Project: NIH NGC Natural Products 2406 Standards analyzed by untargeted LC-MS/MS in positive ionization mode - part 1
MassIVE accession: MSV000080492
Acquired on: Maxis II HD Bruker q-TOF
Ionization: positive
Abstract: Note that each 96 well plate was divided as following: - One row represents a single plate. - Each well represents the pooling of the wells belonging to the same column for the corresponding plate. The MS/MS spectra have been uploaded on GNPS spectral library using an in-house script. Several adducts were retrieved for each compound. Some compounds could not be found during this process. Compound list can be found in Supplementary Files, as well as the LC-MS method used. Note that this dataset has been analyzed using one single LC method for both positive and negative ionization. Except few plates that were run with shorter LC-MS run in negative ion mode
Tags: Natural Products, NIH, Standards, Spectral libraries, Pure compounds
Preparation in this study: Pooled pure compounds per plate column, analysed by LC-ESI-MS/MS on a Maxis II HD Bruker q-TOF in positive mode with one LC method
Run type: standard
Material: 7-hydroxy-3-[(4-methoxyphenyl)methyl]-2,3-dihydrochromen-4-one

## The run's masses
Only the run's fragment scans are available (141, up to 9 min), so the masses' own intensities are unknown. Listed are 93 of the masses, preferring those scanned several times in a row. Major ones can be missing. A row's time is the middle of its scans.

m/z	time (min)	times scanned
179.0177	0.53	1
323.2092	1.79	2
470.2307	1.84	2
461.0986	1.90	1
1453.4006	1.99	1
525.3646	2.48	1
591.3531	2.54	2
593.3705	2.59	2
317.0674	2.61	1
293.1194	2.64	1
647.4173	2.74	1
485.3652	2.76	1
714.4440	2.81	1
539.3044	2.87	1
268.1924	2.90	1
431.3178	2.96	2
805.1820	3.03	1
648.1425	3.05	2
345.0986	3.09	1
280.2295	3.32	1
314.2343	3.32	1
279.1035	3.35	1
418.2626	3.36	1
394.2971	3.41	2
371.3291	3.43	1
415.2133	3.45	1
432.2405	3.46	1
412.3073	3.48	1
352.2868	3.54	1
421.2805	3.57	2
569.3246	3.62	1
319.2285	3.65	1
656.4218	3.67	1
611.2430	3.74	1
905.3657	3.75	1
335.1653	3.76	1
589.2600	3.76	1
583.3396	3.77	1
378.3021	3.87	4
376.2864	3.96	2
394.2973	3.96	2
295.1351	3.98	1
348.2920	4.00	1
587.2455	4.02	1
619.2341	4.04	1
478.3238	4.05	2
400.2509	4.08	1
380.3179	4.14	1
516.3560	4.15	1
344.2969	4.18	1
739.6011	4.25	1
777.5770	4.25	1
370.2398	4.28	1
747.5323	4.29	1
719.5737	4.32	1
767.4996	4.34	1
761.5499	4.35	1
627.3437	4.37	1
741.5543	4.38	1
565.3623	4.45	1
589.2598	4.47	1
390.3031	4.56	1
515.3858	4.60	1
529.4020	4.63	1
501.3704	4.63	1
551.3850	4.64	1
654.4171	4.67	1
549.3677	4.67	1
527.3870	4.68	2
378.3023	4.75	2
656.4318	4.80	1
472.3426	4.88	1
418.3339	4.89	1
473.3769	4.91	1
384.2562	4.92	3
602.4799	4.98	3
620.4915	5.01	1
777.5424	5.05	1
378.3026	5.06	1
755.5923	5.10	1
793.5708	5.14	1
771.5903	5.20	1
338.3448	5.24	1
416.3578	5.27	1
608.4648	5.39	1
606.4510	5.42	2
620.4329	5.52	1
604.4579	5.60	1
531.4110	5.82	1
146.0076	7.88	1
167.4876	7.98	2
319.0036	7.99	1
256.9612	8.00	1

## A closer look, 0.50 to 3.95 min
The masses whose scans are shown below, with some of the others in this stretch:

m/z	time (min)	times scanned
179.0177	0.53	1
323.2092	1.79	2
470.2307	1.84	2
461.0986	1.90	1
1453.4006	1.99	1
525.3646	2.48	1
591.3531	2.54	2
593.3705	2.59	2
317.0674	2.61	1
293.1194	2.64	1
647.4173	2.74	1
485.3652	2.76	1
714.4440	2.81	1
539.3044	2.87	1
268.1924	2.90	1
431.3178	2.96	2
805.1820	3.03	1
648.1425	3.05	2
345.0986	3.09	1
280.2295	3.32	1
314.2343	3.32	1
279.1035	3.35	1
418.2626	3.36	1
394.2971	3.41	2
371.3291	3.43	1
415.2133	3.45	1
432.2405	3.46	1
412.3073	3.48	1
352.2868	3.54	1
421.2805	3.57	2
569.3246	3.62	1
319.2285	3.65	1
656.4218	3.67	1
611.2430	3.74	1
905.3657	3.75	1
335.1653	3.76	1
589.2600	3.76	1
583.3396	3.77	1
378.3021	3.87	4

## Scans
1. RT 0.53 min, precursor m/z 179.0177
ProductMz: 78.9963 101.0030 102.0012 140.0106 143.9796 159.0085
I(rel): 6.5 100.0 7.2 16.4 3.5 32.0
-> Best ion formula, uncertain: C4H12NaO2S2+.
Peak formulas, by exact mass: 101.0030 C2H6NaOS+ (C2H6OS lost)

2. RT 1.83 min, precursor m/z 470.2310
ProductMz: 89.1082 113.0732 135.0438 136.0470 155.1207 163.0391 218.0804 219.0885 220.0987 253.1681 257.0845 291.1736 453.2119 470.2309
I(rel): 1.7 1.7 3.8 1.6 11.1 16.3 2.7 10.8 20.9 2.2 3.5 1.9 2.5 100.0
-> Best ion formula, uncertain: C25H32N3O6+. The call may need more than this one scan.
Candidates for C25H31N3O6 [M+H]+, with the chance of each: Di-caffeoyl-spermidine, O=C(C=Cc1ccc(O)c(O)c1)NCCCCNCCCNC(=O)C=Cc1ccc(O)c(O)c1 (0.24); NCCCCN(CCCNC(=O)C=Cc1ccc(O)c(O)c1)C(=O)C=Cc1ccc(O)c(O)c1 (0.08); something else (0.68)
Peak formulas, by exact mass: 89.1082 C4H13N2+; 135.0438 C8H7O2+; 163.0391 C9H7O3+; 218.0804 C12H12NO3+; 220.0987 C12H14NO3+; 253.1681 C17H21N2+; 470.2309 precursor

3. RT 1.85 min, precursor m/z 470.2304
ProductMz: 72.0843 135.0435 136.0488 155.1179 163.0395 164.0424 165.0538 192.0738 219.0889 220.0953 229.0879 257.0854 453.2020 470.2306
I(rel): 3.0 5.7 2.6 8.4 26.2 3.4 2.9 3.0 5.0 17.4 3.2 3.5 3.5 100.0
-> Best ion formula, uncertain: C25H32N3O6+.
Candidates for C25H31N3O6 [M+H]+, with the chance of each: NCCCCN(CCCNC(=O)C=Cc1ccc(O)c(O)c1)C(=O)C=Cc1ccc(O)c(O)c1 (0.15); Di-caffeoyl-spermidine, O=C(C=Cc1ccc(O)c(O)c1)NCCCCNCCCNC(=O)C=Cc1ccc(O)c(O)c1 (0.08); something else (0.77)
Peak formulas, by exact mass: 135.0435 C8H7O2+; 155.1179 C8H15N2O+; 163.0395 C9H7O3+; 165.0538 C9H9O3+; 229.0879 C14H13O3+; 453.2020 C25H29N2O6+ (NH3 lost); 470.2306 precursor

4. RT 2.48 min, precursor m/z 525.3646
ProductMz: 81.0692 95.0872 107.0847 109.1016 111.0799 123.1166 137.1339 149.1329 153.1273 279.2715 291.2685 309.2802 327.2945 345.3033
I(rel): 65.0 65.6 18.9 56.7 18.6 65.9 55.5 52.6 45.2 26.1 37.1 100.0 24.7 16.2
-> Best ion formula, uncertain: C26H53O10+.
Peak formulas, by exact mass: 81.0692 C6H9+; 95.0872 C7H11+; 107.0847 C8H11+; 109.1016 C8H13+; 111.0799 C7H11O+; 123.1166 C9H15+; 137.1339 C10H17+; 149.1329 C11H17+; 153.1273 C10H17O+; 279.2715 C19H35O+; 345.3033 C20H41O4+

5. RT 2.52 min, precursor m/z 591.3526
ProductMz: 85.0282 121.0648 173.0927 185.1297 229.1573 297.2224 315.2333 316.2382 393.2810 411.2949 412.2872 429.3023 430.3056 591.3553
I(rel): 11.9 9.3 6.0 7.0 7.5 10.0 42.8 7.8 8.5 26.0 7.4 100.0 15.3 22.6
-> C33H51O9+; most likely C33H50O9 as [M+H]+. No structure assigned.
Peak formulas, by exact mass: 85.0282 C4H5O2+; 121.0648 C8H9O+; 229.1573 C16H21O+; 297.2224 C21H29O+; 315.2333 C21H31O2+; 411.2949 C20H43O8+; 429.3023 C27H41O4+; 591.3553 precursor

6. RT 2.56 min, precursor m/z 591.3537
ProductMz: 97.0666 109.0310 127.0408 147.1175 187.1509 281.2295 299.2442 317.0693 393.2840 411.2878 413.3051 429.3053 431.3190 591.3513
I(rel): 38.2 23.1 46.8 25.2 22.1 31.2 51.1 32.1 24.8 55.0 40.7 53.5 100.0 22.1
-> Best ion formula, uncertain: C33H51O9+.
Peak formulas, by exact mass: 97.0666 C6H9O+; 127.0408 C6H7O3+; 147.1175 C11H15+; 281.2295 C21H29+; 317.0693 C16H13O7+; 393.2840 C20H41O7+; 411.2878 C27H39O3+; 413.3051 C27H41O3+; 431.3190 C27H43O4+; 591.3513 precursor

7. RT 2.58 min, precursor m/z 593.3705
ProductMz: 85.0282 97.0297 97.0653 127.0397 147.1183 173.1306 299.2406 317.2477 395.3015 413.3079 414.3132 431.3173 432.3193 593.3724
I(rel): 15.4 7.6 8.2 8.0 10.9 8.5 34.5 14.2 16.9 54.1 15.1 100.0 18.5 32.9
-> C33H53O9+; most likely C33H52O9 as [M+H]+. No structure assigned.
Peak formulas, by exact mass: 85.0282 C4H5O2+; 97.0297 C5H5O2+; 97.0653 C6H9O+; 127.0397 C6H7O3+; 147.1183 C11H15+; 173.1306 C13H17+; 299.2406 C21H31O+; 317.2477 C21H33O2+; 395.3015 C20H43O7+; 413.3079 C27H41O3+; 431.3173 C27H43O4+; 593.3724 precursor

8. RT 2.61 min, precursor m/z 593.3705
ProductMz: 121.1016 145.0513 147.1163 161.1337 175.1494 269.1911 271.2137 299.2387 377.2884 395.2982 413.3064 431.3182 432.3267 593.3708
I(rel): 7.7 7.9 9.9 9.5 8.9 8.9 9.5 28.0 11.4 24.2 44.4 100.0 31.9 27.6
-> Best ion formula, uncertain: C33H53O9+.
Peak formulas, by exact mass: 121.1016 C9H13+; 145.0513 C6H9O4+; 147.1163 C11H15+; 161.1337 C12H17+; 175.1494 C13H19+; 269.1911 C19H25O+; 299.2387 C21H31O+; 377.2884 C20H41O6+; 413.3064 C27H41O3+; 431.3182 C27H43O4+; 593.3708 precursor

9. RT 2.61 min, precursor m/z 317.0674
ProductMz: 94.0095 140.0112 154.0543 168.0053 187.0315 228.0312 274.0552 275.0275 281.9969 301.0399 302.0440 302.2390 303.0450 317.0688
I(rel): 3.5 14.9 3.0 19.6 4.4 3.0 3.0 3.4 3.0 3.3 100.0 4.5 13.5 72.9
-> Best ion formula, uncertain: C16H13O7+. This scan alone may not settle the call.

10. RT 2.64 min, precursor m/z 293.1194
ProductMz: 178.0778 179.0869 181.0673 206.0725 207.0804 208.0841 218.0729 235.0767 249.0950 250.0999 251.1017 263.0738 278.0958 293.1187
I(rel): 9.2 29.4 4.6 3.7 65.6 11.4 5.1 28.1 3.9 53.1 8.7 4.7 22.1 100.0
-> Best ion formula, uncertain: C19H17O3+.
Candidates for C19H16O3 [M+H]+, with the chance of each: Dehydrotanshinone II A, Cc1coc2c1C(=O)C(=O)c1c-2ccc2c1C=CCC2(C)C (0.20); something else (0.80)
Peak formulas, by exact mass: 179.0869 C14H11+; 207.0804 C15H11O+ (C4H6O2 lost); 235.0767 C16H11O2+ (C3H6O lost); 293.1187 precursor

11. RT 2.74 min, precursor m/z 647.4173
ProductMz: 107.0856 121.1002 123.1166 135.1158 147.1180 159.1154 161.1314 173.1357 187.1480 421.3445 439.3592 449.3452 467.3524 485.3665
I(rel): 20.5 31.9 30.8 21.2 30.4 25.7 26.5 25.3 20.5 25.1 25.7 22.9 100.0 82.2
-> Best ion formula, uncertain: C37H59O9+.
Peak formulas, by exact mass: 107.0856 C8H11+; 121.1002 C9H13+; 123.1166 C9H15+; 135.1158 C10H15+; 147.1180 C11H15+; 159.1154 C12H15+; 161.1314 C12H17+; 187.1480 C14H19+; 421.3445 C30H45O+; 439.3592 C30H47O2+; 467.3524 C31H47O3+; 485.3665 C31H49O4+

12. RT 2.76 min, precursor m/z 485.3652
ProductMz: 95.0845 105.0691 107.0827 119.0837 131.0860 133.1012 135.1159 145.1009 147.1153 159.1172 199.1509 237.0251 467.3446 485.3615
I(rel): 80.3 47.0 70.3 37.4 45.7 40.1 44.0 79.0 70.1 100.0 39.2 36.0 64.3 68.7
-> Composition C31H49O4+; not identified further.
Peak formulas, by exact mass: 95.0845 C7H11+; 105.0691 C8H9+; 119.0837 C9H11+; 131.0860 C10H11+; 133.1012 C10H13+; 135.1159 C10H15+; 145.1009 C11H13+; 147.1153 C11H15+; 159.1172 C12H15+; 485.3615 precursor

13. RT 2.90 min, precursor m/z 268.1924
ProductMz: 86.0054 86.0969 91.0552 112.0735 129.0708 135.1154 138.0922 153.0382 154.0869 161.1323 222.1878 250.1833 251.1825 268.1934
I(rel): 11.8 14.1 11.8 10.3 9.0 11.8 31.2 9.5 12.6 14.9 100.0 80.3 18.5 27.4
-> Best ion formula, uncertain: C15H26NO3+.
Candidates for C15H25NO3 [M+H]+, with the chance of each: CC1(C(=O)O)CCC(C(=O)N2CCCCC2)C1(C)C (0.43); something else (0.57)
Peak formulas, by exact mass: 86.0969 C5H12N+; 91.0552 C7H7+; 129.0708 C10H9+; 135.1154 C10H15+; 138.0922 C8H12NO+; 154.0869 C8H12NO2+; 161.1323 C12H17+; 222.1878 C14H24NO+ (CH2O2 lost); 268.1934 precursor

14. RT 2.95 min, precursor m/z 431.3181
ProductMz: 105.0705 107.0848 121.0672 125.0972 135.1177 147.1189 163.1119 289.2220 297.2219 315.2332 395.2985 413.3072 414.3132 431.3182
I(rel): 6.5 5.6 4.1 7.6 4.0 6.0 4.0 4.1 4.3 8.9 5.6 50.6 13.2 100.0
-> Composition C27H43O4+; not identified further.
Candidates for C27H42O4 [M+H]+, with the chance of each: CC1=C(CCC(C)CO)OC2CC3C4CCC5CC(O)CCC5(C)C4CC(=O)C3(C)C12 (0.05); CC1=C(CCC(C)CO)OC2CC3C4CC(=O)C5CC(O)CCC5(C)C4CCC3(C)C12 (0.04); CC1=C(CCC(C)CO)OC2CC3C4CCC5CC(O)CCC5(C)C4C(=O)CC3(C)C12 (0.04); Hecogenin, CC1CCC2(OC1)OC1CC3C4CCC5CC(O)CCC5(C)C4CC(=O)C3(C)C1C2C (0.03); something else (0.84)
Peak formulas, by exact mass: 105.0705 C8H9+; 107.0848 C8H11+; 125.0972 C8H13O+; 135.1177 C10H15+; 163.1119 C11H15O+; 297.2219 C21H29O+; 315.2332 C21H31O2+; 395.2985 C27H39O2+ (2 H2O lost); 413.3072 C27H41O3+ (H2O lost); 431.3182 precursor

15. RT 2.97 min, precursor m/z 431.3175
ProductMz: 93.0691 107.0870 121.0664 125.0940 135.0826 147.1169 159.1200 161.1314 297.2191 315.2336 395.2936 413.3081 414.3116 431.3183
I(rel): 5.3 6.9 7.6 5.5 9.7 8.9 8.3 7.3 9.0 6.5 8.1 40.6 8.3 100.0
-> C27H43O4+; most likely C27H42O4 as [M+H]+. No structure assigned.
Candidates for C27H42O4 [M+H]+, with the chance of each: CC1=C(CCC(C)CO)OC2CC3C4CCC5CC(O)CCC5(C)C4CC(=O)C3(C)C12 (0.07); CC(C)C1OC2CC3C4CC(=O)C5CC(O)CCC5(C)C4CCC3(C)C2C(C)CC1=O (0.06); something else (0.87)
Peak formulas, by exact mass: 93.0691 C7H9+; 107.0870 C8H11+; 121.0664 C8H9O+; 147.1169 C11H15+; 161.1314 C12H17+; 297.2191 C21H29O+; 315.2336 C21H31O2+; 395.2936 C27H39O2+ (2 H2O lost); 413.3081 C27H41O3+ (H2O lost); 431.3183 precursor

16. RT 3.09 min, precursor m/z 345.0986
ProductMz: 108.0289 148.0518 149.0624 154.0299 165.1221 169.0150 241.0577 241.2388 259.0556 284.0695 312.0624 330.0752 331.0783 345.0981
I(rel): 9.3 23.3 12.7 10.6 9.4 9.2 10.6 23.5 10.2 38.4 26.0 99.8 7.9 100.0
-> C18H17O7+; most likely C18H16O7 as [M+H]+. No structure assigned.
Candidates for C18H16O7 [M+H]+, with the chance of each: Cirsilineol, COc1cc(-c2cc(=O)c3c(O)c(OC)c(OC)cc3o2)ccc1O (0.07); Eupatorin, COc1ccc(-c2cc(=O)c3c(O)c(OC)c(OC)cc3o2)cc1O (0.06); something else (0.87)
Peak formulas, by exact mass: 169.0150 C7H5O5+; 345.0981 precursor

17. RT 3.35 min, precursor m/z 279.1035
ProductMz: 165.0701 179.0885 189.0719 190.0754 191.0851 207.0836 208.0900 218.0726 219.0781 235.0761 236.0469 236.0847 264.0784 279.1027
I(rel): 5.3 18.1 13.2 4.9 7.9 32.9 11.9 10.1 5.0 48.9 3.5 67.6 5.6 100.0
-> Best ion formula, uncertain: C18H15O3+.
Peak formulas, by exact mass: 165.0701 C13H9+; 189.0719 C15H9+ (C3H6O3 lost); 191.0851 C15H11+ (C3H4O3 lost); 235.0761 C16H11O2+ (C2H4O lost); 279.1027 precursor

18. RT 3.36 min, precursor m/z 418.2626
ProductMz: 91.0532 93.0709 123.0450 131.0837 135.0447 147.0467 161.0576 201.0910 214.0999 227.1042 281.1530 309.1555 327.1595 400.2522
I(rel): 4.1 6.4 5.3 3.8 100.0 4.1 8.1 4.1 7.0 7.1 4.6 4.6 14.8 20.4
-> Best ion formula, uncertain: C24H36NO5+.
Peak formulas, by exact mass: 91.0532 C7H7+; 93.0709 C7H9+; 123.0450 C7H7O2+; 135.0447 C8H7O2+; 201.0910 C13H13O2+; 227.1042 C15H15O2+; 400.2522 C24H34NO4+ (H2O lost)

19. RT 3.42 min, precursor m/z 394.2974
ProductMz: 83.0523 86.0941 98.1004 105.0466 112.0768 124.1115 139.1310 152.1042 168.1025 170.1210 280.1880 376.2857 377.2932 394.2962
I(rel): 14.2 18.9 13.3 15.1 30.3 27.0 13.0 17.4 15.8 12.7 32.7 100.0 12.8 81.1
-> Best ion formula, uncertain: C23H40NO4+.
Peak formulas, by exact mass: 112.0768 C6H10NO+; 124.1115 C8H14N+; 168.1025 C9H14NO2+; 280.1880 C16H26NO3+; 376.2857 C23H38NO3+ (H2O lost); 394.2962 precursor

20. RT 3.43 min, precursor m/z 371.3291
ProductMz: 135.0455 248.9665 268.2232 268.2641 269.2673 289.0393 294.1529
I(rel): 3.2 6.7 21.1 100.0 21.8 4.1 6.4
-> Composition C21H43N2O3+; not identified further. Class: Carboxylic acids and derivatives.
Peak formulas, by exact mass: 268.2641 C17H34NO+

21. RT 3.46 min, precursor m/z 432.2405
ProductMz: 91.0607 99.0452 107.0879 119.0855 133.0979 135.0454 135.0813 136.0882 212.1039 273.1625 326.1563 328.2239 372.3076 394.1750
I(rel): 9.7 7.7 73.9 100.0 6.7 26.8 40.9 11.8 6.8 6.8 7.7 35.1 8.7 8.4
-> Best ion formula, uncertain: C24H34NO6+.
Peak formulas, by exact mass: 99.0452 C5H7O2+; 119.0855 C9H11+; 135.0454 C8H7O2+; 135.0813 C9H11O+; 273.1625 C21H21+; 326.1563 C16H24NO6+

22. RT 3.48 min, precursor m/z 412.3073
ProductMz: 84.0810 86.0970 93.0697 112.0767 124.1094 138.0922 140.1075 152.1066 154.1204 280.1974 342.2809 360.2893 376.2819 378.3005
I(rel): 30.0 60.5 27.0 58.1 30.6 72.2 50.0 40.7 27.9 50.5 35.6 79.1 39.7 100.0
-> Best ion formula, uncertain: C23H42NO5+.

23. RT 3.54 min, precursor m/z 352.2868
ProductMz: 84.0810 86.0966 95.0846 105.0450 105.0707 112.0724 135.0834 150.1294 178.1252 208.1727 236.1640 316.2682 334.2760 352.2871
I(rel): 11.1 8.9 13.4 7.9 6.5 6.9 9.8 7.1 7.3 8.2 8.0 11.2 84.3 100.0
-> Best ion formula, uncertain: C21H38NO3+.
Peak formulas, by exact mass: 84.0810 C5H10N+; 86.0966 C5H12N+; 95.0846 C7H11+; 105.0707 C8H9+; 150.1294 C10H16N+; 236.1640 C14H22NO2+; 334.2760 C21H36NO2+ (H2O lost); 352.2871 precursor

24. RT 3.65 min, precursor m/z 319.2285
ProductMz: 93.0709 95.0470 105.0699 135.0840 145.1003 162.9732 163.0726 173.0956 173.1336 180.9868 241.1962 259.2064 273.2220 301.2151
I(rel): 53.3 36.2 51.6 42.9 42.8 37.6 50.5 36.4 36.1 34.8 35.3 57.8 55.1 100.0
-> Composition C20H31O3+; not identified further.
Peak formulas, by exact mass: 93.0709 C7H9+; 105.0699 C8H9+; 145.1003 C11H13+; 173.0956 C12H13O+; 173.1336 C13H17+; 241.1962 C18H25+ (C2H6O3 lost); 259.2064 C18H27O+ (C2H4O2 lost); 273.2220 C19H29O+ (CH2O2 lost); 301.2151 C20H29O2+ (H2O lost)

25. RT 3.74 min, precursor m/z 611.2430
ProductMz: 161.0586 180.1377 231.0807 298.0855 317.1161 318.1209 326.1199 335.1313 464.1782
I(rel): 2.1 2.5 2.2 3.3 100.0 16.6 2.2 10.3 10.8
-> Tentatively 1,5-bis(4-methoxyphenyl)penta-1,4-dien-3-one, COc1ccc(C=CC(=O)C=Cc2ccc(OC)cc2)cc1 (C19H18O3, [2M+Na]+). This ion alone may not settle the call.
Peak formulas, by exact mass: 335.1313 C21H19O4+

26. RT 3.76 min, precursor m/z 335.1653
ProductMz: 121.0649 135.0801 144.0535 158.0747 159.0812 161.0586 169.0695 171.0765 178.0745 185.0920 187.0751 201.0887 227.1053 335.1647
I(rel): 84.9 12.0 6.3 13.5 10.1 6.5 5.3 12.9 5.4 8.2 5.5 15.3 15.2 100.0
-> C22H23O3+; most likely C22H22O3 as [M+H]+. No structure assigned.
Candidates for C22H22O3 [M+H]+, with the chance of each: COc1ccc(C=CC2=CC(=O)CC(c3ccc(OC)cc3)C2)cc1 (in silico) (0.13); 2,3-bis[(4-methoxyphenyl)methylidene]cyclohexan-1-one, COc1ccc(C=C2CCCC(=O)C2=Cc2ccc(OC)cc2)cc1 (0.13); 2,6-bis[(4-methoxyphenyl)methylidene]cyclohexan-1-one, COc1ccc(C=C2CCCC(=Cc3ccc(OC)cc3)C2=O)cc1 (0.08); something else (0.66)
Peak formulas, by exact mass: 121.0649 C8H9O+; 135.0801 C9H11O+; 159.0812 C11H11O+; 161.0586 C10H9O2+; 187.0751 C12H11O2+; 201.0887 C13H13O2+; 227.1053 C15H15O2+; 335.1647 precursor

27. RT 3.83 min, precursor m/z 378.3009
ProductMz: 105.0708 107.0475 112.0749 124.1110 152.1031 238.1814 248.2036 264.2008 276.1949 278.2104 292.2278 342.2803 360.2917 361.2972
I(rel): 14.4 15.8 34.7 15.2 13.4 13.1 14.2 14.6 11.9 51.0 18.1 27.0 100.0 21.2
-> Best ion formula, uncertain: C23H40NO3+.
Peak formulas, by exact mass: 105.0708 C8H9+; 107.0475 C7H7O+; 112.0749 C6H10NO+; 124.1110 C8H14N+; 238.1814 C14H24NO2+; 248.2036 C16H26NO+; 276.1949 C17H26NO2+; 278.2104 C17H28NO2+; 292.2278 C18H30NO2+ (C5H10O lost); 342.2803 C23H36NO+ (2 H2O lost); 360.2917 C23H38NO2+ (H2O lost)

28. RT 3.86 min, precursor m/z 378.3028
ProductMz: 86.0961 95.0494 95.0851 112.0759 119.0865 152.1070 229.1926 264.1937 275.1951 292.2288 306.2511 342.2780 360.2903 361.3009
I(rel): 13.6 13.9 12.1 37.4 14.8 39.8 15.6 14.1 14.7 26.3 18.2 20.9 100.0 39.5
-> Composition C23H40NO3+; not identified further.
Peak formulas, by exact mass: 86.0961 C5H12N+; 95.0494 C6H7O+; 95.0851 C7H11+; 112.0759 C6H10NO+; 119.0865 C9H11+; 152.1070 C9H14NO+; 229.1926 C17H25+; 264.1937 C16H26NO2+; 292.2288 C18H30NO2+ (C5H10O lost); 342.2780 C23H36NO+ (2 H2O lost); 360.2903 C23H38NO2+ (H2O lost)

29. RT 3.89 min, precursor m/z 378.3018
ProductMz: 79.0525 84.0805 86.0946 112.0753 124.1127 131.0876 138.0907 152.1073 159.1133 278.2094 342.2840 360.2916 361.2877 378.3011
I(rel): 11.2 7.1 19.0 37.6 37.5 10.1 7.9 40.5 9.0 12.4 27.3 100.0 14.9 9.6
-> Composition C23H40NO3+; not identified further.
Peak formulas, by exact mass: 79.0525 C6H7+; 84.0805 C5H10N+; 86.0946 C5H12N+; 112.0753 C6H10NO+; 124.1127 C8H14N+; 138.0907 C8H12NO+; 152.1073 C9H14NO+; 278.2094 C17H28NO2+; 360.2916 C23H38NO2+ (H2O lost); 378.3011 precursor

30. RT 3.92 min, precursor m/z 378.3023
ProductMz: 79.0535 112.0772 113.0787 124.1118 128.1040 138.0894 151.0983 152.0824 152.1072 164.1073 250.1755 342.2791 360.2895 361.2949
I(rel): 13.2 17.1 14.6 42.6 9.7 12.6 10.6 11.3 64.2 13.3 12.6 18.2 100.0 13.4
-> Composition C23H40NO3+; not identified further.
Peak formulas, by exact mass: 79.0535 C6H7+; 112.0772 C6H10NO+; 124.1118 C8H14N+; 152.1072 C9H14NO+; 164.1073 C10H14NO+; 342.2791 C23H36NO+ (2 H2O lost); 360.2895 C23H38NO2+ (H2O lost)

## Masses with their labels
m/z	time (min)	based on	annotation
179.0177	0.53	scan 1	tentatively C4H12NaO2S2+
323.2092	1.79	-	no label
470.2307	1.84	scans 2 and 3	tentatively C25H32N3O6+
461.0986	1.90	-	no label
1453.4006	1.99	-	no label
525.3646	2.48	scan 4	tentatively C26H53O10+
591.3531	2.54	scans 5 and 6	probably C33H50O9 [M+H]+
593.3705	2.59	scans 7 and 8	probably C33H52O9 [M+H]+
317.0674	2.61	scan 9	tentatively C16H13O7+
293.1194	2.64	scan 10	tentatively C19H17O3+
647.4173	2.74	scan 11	tentatively C37H59O9+
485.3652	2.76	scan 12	C31H49O4+
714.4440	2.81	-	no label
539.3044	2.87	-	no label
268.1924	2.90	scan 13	tentatively C15H26NO3+
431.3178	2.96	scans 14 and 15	probably C27H42O4 [M+H]+
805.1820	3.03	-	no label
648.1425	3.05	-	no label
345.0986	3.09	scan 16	probably C18H16O7 [M+H]+
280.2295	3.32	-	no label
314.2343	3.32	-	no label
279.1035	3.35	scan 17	tentatively C18H15O3+
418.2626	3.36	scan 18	tentatively C24H36NO5+
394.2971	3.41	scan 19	tentatively C23H40NO4+
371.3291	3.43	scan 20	C21H43N2O3+
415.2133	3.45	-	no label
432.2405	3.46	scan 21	tentatively C24H34NO6+
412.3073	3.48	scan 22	tentatively C23H42NO5+
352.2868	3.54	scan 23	tentatively C21H38NO3+
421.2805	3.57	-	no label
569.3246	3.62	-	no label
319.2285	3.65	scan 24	C20H31O3+
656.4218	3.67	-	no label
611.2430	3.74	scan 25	tentatively 1,5-bis(4-methoxyphenyl)penta-1,4-dien-3-one, C19H18O3 [2M+Na]+
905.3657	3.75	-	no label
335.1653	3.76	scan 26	probably C22H22O3 [M+H]+
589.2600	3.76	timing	probably [2M+H]+ of the molecule that gives 611.2430 (tentatively 1,5-bis(4-methoxyphenyl)penta-1,4-dien-3-one)
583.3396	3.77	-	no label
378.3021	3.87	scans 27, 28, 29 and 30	tentatively C23H40NO3+

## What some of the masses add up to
- At 3.74 min, 2 masses probably come from one molecule, tentatively 1,5-bis(4-methoxyphenyl)penta-1,4-dien-3-one (C19H18O3): 611.2430 [2M+Na]+ and 589.2600 [2M+H]+.